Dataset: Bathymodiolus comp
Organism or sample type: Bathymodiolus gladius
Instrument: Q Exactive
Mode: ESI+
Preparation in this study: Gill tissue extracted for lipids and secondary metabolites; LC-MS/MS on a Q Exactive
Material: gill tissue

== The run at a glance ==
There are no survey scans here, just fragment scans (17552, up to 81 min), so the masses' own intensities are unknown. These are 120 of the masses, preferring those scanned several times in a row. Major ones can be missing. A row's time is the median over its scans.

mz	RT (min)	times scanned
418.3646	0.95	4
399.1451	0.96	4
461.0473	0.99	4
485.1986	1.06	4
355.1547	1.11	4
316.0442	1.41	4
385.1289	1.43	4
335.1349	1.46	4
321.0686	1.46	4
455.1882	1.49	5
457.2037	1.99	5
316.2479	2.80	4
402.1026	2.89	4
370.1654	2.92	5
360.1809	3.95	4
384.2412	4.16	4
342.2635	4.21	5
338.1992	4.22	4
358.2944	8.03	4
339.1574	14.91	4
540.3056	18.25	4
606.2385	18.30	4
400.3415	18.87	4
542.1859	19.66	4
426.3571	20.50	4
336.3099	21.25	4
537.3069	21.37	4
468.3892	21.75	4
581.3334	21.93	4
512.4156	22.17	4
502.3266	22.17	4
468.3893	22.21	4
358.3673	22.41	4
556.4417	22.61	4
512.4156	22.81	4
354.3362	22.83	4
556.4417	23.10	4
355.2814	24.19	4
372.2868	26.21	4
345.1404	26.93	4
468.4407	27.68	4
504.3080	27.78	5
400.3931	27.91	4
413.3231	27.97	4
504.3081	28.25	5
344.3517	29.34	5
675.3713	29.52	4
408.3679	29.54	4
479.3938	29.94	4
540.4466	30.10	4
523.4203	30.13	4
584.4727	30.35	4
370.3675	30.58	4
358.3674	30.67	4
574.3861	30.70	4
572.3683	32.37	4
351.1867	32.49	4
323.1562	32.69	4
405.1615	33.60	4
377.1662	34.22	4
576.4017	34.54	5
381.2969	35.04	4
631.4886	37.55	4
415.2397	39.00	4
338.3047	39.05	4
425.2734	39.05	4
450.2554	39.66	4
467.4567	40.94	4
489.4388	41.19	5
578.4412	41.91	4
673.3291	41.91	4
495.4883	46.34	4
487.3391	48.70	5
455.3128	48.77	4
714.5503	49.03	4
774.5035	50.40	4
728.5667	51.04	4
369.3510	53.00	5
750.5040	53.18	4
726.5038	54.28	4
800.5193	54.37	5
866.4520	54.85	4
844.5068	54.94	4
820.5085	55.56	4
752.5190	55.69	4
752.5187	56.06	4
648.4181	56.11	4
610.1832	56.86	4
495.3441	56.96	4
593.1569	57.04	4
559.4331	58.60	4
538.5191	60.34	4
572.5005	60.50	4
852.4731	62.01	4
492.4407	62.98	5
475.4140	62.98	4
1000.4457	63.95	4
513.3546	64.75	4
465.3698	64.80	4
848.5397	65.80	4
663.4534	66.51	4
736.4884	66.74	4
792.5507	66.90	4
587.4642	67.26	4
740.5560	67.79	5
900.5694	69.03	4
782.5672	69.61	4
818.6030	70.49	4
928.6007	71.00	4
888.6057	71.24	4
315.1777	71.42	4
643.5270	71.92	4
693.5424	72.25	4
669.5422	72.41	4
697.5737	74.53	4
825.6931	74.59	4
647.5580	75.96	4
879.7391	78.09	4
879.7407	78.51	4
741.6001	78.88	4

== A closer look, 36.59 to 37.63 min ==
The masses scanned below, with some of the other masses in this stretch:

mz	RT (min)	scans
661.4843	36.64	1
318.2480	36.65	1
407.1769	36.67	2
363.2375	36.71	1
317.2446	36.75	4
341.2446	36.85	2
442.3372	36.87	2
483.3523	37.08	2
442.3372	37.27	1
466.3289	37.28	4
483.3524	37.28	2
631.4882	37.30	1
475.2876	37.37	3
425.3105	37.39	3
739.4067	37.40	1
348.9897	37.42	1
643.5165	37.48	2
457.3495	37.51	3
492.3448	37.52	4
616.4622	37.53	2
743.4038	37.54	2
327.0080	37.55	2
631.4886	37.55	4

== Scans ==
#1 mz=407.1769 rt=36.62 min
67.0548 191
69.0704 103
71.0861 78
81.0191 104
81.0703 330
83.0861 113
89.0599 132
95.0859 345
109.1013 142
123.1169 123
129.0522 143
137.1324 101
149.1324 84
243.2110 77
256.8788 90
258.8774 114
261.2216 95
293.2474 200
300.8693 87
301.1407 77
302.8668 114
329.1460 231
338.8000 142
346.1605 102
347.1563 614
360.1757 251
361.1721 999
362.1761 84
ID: Losses from the precursor: CH2O2 to 361.1721, C2H4O2 to 347.1563. By mass alone: 149.1324 C11H17+, 137.1324 C10H17+, 123.1169 C9H15+, 109.1013 C8H13+, 95.0859 C7H11+, 89.0599 C4H9O2+, 83.0861 C6H11+, 81.0703 C6H9+, 71.0861 C5H11+, 69.0704 C5H9+, 67.0548 C5H7+. Candidate ion formulas, none certain: C24H24FN2O3+ 0.20.

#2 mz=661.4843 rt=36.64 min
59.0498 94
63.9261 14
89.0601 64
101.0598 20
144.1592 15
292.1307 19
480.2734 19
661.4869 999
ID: By mass alone: 101.0598 C5H9O2+, 89.0601 C4H9O2+, 59.0498 C3H7O+. Commonly read as 89.0601 (polyethylene glycol unit), though other structures fit.

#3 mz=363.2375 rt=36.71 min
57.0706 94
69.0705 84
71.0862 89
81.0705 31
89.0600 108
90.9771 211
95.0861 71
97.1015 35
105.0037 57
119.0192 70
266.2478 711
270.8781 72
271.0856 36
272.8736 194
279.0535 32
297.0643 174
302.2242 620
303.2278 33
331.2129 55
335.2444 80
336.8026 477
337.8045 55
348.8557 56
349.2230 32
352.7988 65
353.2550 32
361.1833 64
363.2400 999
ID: Losses from the precursor: CO to 335.2444. By mass alone: 95.0861 C7H11+, 89.0600 C4H9O2+, 71.0862 C5H11+, 69.0705 C5H9+, 57.0706 C4H9+. Commonly read as 89.0600 (polyethylene glycol unit), though other structures fit.

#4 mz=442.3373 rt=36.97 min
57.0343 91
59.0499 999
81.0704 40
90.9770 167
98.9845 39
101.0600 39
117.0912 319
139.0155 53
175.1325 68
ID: PPG (7), CC(O)COC(C)COC(C)COC(C)COC(C)COC(C)COC(C)CO or a close isomer (C21H44O8, [M+NH4]+). Estimated probability 0.93. Class: Organooxygen compounds.
Peak formulas, by exact mass:
57.0343: C3H5O+
59.0499: C3H7O+
117.0912: C6H13O2+
175.1325: C9H19O3+
Chance of each structure for C21H44O8 [M+NH4]+:
PPG (7), CC(O)COC(C)COC(C)COC(C)COC(C)COC(C)COC(C)CO: 0.34
CC(O)COCC(C)OCC(C)OCC(C)OCC(C)OCC(C)OCC(C)O: 0.06
none of these: 0.60

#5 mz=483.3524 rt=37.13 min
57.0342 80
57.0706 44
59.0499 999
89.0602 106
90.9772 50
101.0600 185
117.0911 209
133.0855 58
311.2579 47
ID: PPG (8), CC(O)COC(C)COC(C)COC(C)COC(C)COC(C)COC(C)COC(C)CO or a close isomer (C24H50O9, [M+H]+). Estimated probability 0.94. Class: Organooxygen compounds.
Peak formulas, by exact mass:
57.0342: C3H5O+
57.0706: C4H9+
59.0499: C3H7O+
89.0602: C4H9O2+
101.0600: C5H9O2+
117.0911: C6H13O2+
133.0855: C6H13O3+
Chance of each structure for C24H50O9 [M+H]+:
PPG (8), CC(O)COC(C)COC(C)COC(C)COC(C)COC(C)COC(C)COC(C)CO: 0.43
none of these: 0.57

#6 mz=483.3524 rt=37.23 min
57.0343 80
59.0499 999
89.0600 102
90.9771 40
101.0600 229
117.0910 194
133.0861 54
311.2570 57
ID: PPG (8), CC(O)COC(C)COC(C)COC(C)COC(C)COC(C)COC(C)COC(C)CO or a close isomer (C24H50O9, [M+H]+). Estimated probability 0.94. Class: Organooxygen compounds.
Peak formulas, by exact mass:
57.0343: C3H5O+
59.0499: C3H7O+
89.0600: C4H9O2+
101.0600: C5H9O2+
117.0910: C6H13O2+
133.0861: C6H13O3+
Chance of each structure for C24H50O9 [M+H]+:
PPG (8), CC(O)COC(C)COC(C)COC(C)COC(C)COC(C)COC(C)COC(C)CO: 0.43
none of these: 0.57

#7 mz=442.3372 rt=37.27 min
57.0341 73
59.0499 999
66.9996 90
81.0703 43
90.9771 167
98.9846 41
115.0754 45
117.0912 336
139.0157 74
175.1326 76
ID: PPG (7), CC(O)COC(C)COC(C)COC(C)COC(C)COC(C)COC(C)CO or a close isomer (C21H44O8, [M+NH4]+). Estimated probability 0.93. Class: Organooxygen compounds.
Peak formulas, by exact mass:
57.0341: C3H5O+
59.0499: C3H7O+
81.0703: C6H9+
115.0754: C6H11O2+
117.0912: C6H13O2+
175.1326: C9H19O3+
Chance of each structure for C21H44O8 [M+NH4]+:
PPG (7), CC(O)COC(C)COC(C)COC(C)COC(C)COC(C)COC(C)CO: 0.34
CC(O)COCC(C)OCC(C)OCC(C)OCC(C)OCC(C)OCC(C)O: 0.06
none of these: 0.60

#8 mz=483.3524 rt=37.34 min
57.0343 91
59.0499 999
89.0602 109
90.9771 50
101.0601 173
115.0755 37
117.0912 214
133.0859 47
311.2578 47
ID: PPG (8), CC(O)COC(C)COC(C)COC(C)COC(C)COC(C)COC(C)COC(C)CO or a close isomer (C24H50O9, [M+H]+). Estimated probability 0.94. Class: Organooxygen compounds.
Peak formulas, by exact mass:
57.0343: C3H5O+
59.0499: C3H7O+
89.0602: C4H9O2+
101.0601: C5H9O2+
117.0912: C6H13O2+
133.0859: C6H13O3+
Chance of each structure for C24H50O9 [M+H]+:
PPG (8), CC(O)COC(C)COC(C)COC(C)COC(C)COC(C)COC(C)COC(C)CO: 0.43
none of these: 0.57

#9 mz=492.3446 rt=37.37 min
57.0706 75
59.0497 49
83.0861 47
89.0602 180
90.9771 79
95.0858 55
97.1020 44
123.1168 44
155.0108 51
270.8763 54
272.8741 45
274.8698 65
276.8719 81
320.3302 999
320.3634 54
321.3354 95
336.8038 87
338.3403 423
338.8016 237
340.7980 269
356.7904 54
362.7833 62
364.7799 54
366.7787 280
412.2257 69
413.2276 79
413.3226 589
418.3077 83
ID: Composition C25H51NO6P+; not identified further. This scan alone may not settle the call.

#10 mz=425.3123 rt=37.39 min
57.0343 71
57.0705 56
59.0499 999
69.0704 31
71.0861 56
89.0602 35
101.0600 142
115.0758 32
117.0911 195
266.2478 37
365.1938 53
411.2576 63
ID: [M+H]+ of C21H44O8, probably PPG (7), CC(O)COC(C)COC(C)COC(C)COC(C)COC(C)COC(C)CO. Estimated probability 0.71. Class: Organooxygen compounds.
Peak formulas, by exact mass:
57.0343: C3H5O+
57.0705: C4H9+
59.0499: C3H7O+
71.0861: C5H11+
101.0600: C5H9O2+
117.0911: C6H13O2+
Chance of each structure for C21H44O8 [M+H]+:
PPG (7), CC(O)COC(C)COC(C)COC(C)COC(C)COC(C)COC(C)CO: 0.71
none of these: 0.29

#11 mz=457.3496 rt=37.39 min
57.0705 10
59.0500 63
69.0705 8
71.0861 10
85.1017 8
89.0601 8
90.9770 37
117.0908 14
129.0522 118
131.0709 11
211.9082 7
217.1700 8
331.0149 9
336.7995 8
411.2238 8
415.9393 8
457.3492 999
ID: By mass alone: 131.0709 C6H11O3+, 89.0601 C4H9O2+, 85.1017 C6H13+, 71.0861 C5H11+, 69.0705 C5H9+, 57.0705 C4H9+.

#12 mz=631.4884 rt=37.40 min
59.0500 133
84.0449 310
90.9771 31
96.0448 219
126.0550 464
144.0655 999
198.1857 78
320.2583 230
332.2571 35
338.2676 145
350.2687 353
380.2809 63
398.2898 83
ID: By mass alone: 144.0655 C6H10NO3+, 126.0550 C6H8NO2+, 96.0448 C5H6NO+, 84.0449 C4H6NO+. Commonly read as 84.0449 (glutamate or glutamine fragment), though other structures fit.

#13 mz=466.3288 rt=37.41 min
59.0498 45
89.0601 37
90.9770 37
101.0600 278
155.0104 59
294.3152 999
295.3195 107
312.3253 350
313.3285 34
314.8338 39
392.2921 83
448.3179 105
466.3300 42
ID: Composition C23H49NO6P+; not identified further.

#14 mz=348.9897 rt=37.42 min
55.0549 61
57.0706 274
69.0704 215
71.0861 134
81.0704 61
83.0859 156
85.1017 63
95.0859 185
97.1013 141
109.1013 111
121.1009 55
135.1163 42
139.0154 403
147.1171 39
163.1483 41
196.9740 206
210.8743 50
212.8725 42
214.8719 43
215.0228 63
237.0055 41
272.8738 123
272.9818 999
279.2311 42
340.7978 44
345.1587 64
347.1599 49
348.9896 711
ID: Composition C9H18Cl3NaO4P+; not identified further.

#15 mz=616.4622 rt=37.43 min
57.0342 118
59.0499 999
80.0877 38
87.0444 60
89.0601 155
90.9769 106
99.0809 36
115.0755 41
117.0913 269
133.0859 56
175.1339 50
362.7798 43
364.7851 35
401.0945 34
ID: PPG (10), CC(O)COC(C)COC(C)COC(C)COC(C)COC(C)COC(C)COC(C)COC(C)COC(C)CO or a close isomer (C30H62O11, [M+NH4]+). Estimated probability 0.93. Class: Organooxygen compounds.
Peak formulas, by exact mass:
57.0342: C3H5O+
59.0499: C3H7O+
87.0444: C4H7O2+
89.0601: C4H9O2+
115.0755: C6H11O2+
117.0913: C6H13O2+
133.0859: C6H13O3+
175.1339: C9H19O3+
Chance of each structure for C30H62O11 [M+NH4]+:
PPG (10), CC(O)COC(C)COC(C)COC(C)COC(C)COC(C)COC(C)COC(C)COC(C)COC(C)CO: 0.29
none of these: 0.71

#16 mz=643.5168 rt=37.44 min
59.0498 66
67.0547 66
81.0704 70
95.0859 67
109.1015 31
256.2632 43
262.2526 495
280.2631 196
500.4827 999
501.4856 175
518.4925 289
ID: [M+H]+ of C36H71N2O5P; a weak lead is CCCCCCCCCC=CCCC=CC(O)C(COP(=O)(O)CCN)NC(=O)CCCCCCCCCCCCCCC or something close to it.

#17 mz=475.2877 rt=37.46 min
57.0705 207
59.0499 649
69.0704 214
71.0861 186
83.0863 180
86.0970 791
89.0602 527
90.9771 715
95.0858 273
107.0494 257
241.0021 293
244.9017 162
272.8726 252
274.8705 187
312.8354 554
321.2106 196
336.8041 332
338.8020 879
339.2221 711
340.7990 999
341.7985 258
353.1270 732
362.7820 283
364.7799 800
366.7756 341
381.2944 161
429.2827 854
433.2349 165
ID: Losses from the precursor: CH2O2 to 429.2827. By mass alone: 107.0494 C7H7O+, 95.0858 C7H11+, 89.0602 C4H9O2+, 86.0970 C5H12N+, 71.0861 C5H11+, 69.0704 C5H9+, 57.0705 C4H9+. Commonly read as 89.0602 (polyethylene glycol unit), 86.0970 (leucine or isoleucine immonium), though other structures fit.

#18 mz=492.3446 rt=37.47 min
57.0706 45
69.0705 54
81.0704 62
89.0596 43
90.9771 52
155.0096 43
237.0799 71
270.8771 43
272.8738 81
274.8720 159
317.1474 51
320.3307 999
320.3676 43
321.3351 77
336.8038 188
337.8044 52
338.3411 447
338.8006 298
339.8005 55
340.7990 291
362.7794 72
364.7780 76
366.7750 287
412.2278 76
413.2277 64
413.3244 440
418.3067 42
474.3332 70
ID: Composition C25H51NO6P+; not identified further. This scan alone may not settle the call.

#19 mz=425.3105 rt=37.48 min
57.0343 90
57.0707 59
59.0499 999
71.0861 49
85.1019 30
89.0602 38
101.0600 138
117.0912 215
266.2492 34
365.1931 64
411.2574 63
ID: [M+H]+ of C21H44O8, probably PPG (7), CC(O)COC(C)COC(C)COC(C)COC(C)COC(C)COC(C)CO. Estimated probability 0.71. Class: Organooxygen compounds.
Peak formulas, by exact mass:
57.0343: C3H5O+
57.0707: C4H9+
59.0499: C3H7O+
71.0861: C5H11+
101.0600: C5H9O2+
117.0912: C6H13O2+
Chance of each structure for C21H44O8 [M+H]+:
PPG (7), CC(O)COC(C)COC(C)COC(C)COC(C)COC(C)COC(C)CO: 0.71
none of these: 0.29

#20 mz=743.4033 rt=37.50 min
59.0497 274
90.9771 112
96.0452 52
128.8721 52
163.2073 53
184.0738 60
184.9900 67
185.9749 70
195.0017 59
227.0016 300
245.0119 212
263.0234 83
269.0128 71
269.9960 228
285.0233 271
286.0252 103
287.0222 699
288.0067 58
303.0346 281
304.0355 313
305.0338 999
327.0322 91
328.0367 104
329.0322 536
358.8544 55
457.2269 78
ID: By mass alone: 96.0452 C5H6NO+, 59.0497 C3H7O+.

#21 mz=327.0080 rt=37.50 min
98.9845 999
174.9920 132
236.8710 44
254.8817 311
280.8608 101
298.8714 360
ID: Best ion formula, uncertain: C9H19Cl3O4P+. Estimated probability 0.66. Class: Organic phosphoric acids and derivatives.
Chance of each structure for C9H18Cl3O4P [M+H]+:
Tris(1-chloro-2-propyl)phosphate, CC(CCl)OP(=O)(OC(C)CCl)OC(C)CCl: 0.22
none of these: 0.78

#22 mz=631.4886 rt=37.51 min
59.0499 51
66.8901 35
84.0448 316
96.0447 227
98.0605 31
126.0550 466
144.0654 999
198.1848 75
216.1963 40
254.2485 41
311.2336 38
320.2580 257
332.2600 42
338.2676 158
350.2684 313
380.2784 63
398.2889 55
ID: By mass alone: 144.0654 C6H10NO3+, 126.0550 C6H8NO2+, 96.0447 C5H6NO+, 84.0448 C4H6NO+. Commonly read as 84.0448 (glutamate or glutamine fragment), though other structures fit.

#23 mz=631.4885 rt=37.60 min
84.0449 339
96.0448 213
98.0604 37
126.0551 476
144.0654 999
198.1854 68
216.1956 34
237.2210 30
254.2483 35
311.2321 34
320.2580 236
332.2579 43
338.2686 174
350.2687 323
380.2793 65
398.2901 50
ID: By mass alone: 144.0654 C6H10NO3+, 126.0551 C6H8NO2+, 96.0448 C5H6NO+, 84.0449 C4H6NO+. Commonly read as 84.0449 (glutamate or glutamine fragment), though other structures fit.

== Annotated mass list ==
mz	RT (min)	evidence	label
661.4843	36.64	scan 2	unlabelled
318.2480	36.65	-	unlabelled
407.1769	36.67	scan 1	unlabelled
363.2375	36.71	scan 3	unlabelled
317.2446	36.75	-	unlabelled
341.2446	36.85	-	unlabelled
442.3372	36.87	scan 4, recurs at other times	PPG (7) or an isomer, C21H44O8 [M+NH4]+, usually a lab contaminant (perhaps background, or a peak's tail)
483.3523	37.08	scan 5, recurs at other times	PPG (8) or an isomer, C24H50O9 [M+H]+, usually a lab contaminant (perhaps background, or a peak's tail)
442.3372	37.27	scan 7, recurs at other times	PPG (7) or an isomer, C21H44O8 [M+NH4]+, usually a lab contaminant (perhaps background, or a peak's tail)
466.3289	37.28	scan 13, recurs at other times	probably C23H49NO6P+ (perhaps background, or a peak's tail)
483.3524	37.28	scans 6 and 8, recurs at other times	PPG (8) or an isomer, C24H50O9 [M+H]+, usually a lab contaminant (perhaps background, or a peak's tail)
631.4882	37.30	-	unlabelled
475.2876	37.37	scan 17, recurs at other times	unlabelled (perhaps background, or a peak's tail)
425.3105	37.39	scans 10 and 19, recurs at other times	likely PPG (7), C21H44O8 [M+H]+, usually a lab contaminant (perhaps background, or a peak's tail)
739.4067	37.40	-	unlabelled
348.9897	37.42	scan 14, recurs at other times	probably C9H18Cl3NaO4P+ (perhaps background, or a peak's tail)
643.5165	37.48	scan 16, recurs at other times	tentatively CCCCCCCCCC=CCCC=CC(O)C(COP(=O)(O)CCN)NC(=O)CCCCCCCCCCCCCCC or an isomer, C36H71N2O5P [M+H]+ (perhaps background, or a peak's tail)
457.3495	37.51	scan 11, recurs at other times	unlabelled (perhaps background, or a peak's tail)
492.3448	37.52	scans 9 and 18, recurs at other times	probably C25H51NO6P+ (perhaps background, or a peak's tail)
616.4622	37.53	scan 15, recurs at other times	PPG (10) or an isomer, C30H62O11 [M+NH4]+, usually a lab contaminant (perhaps background, or a peak's tail)
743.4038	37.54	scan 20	unlabelled
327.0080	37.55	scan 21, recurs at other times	tentatively C9H19Cl3O4P+ (perhaps background, or a peak's tail)
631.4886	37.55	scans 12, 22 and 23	unlabelled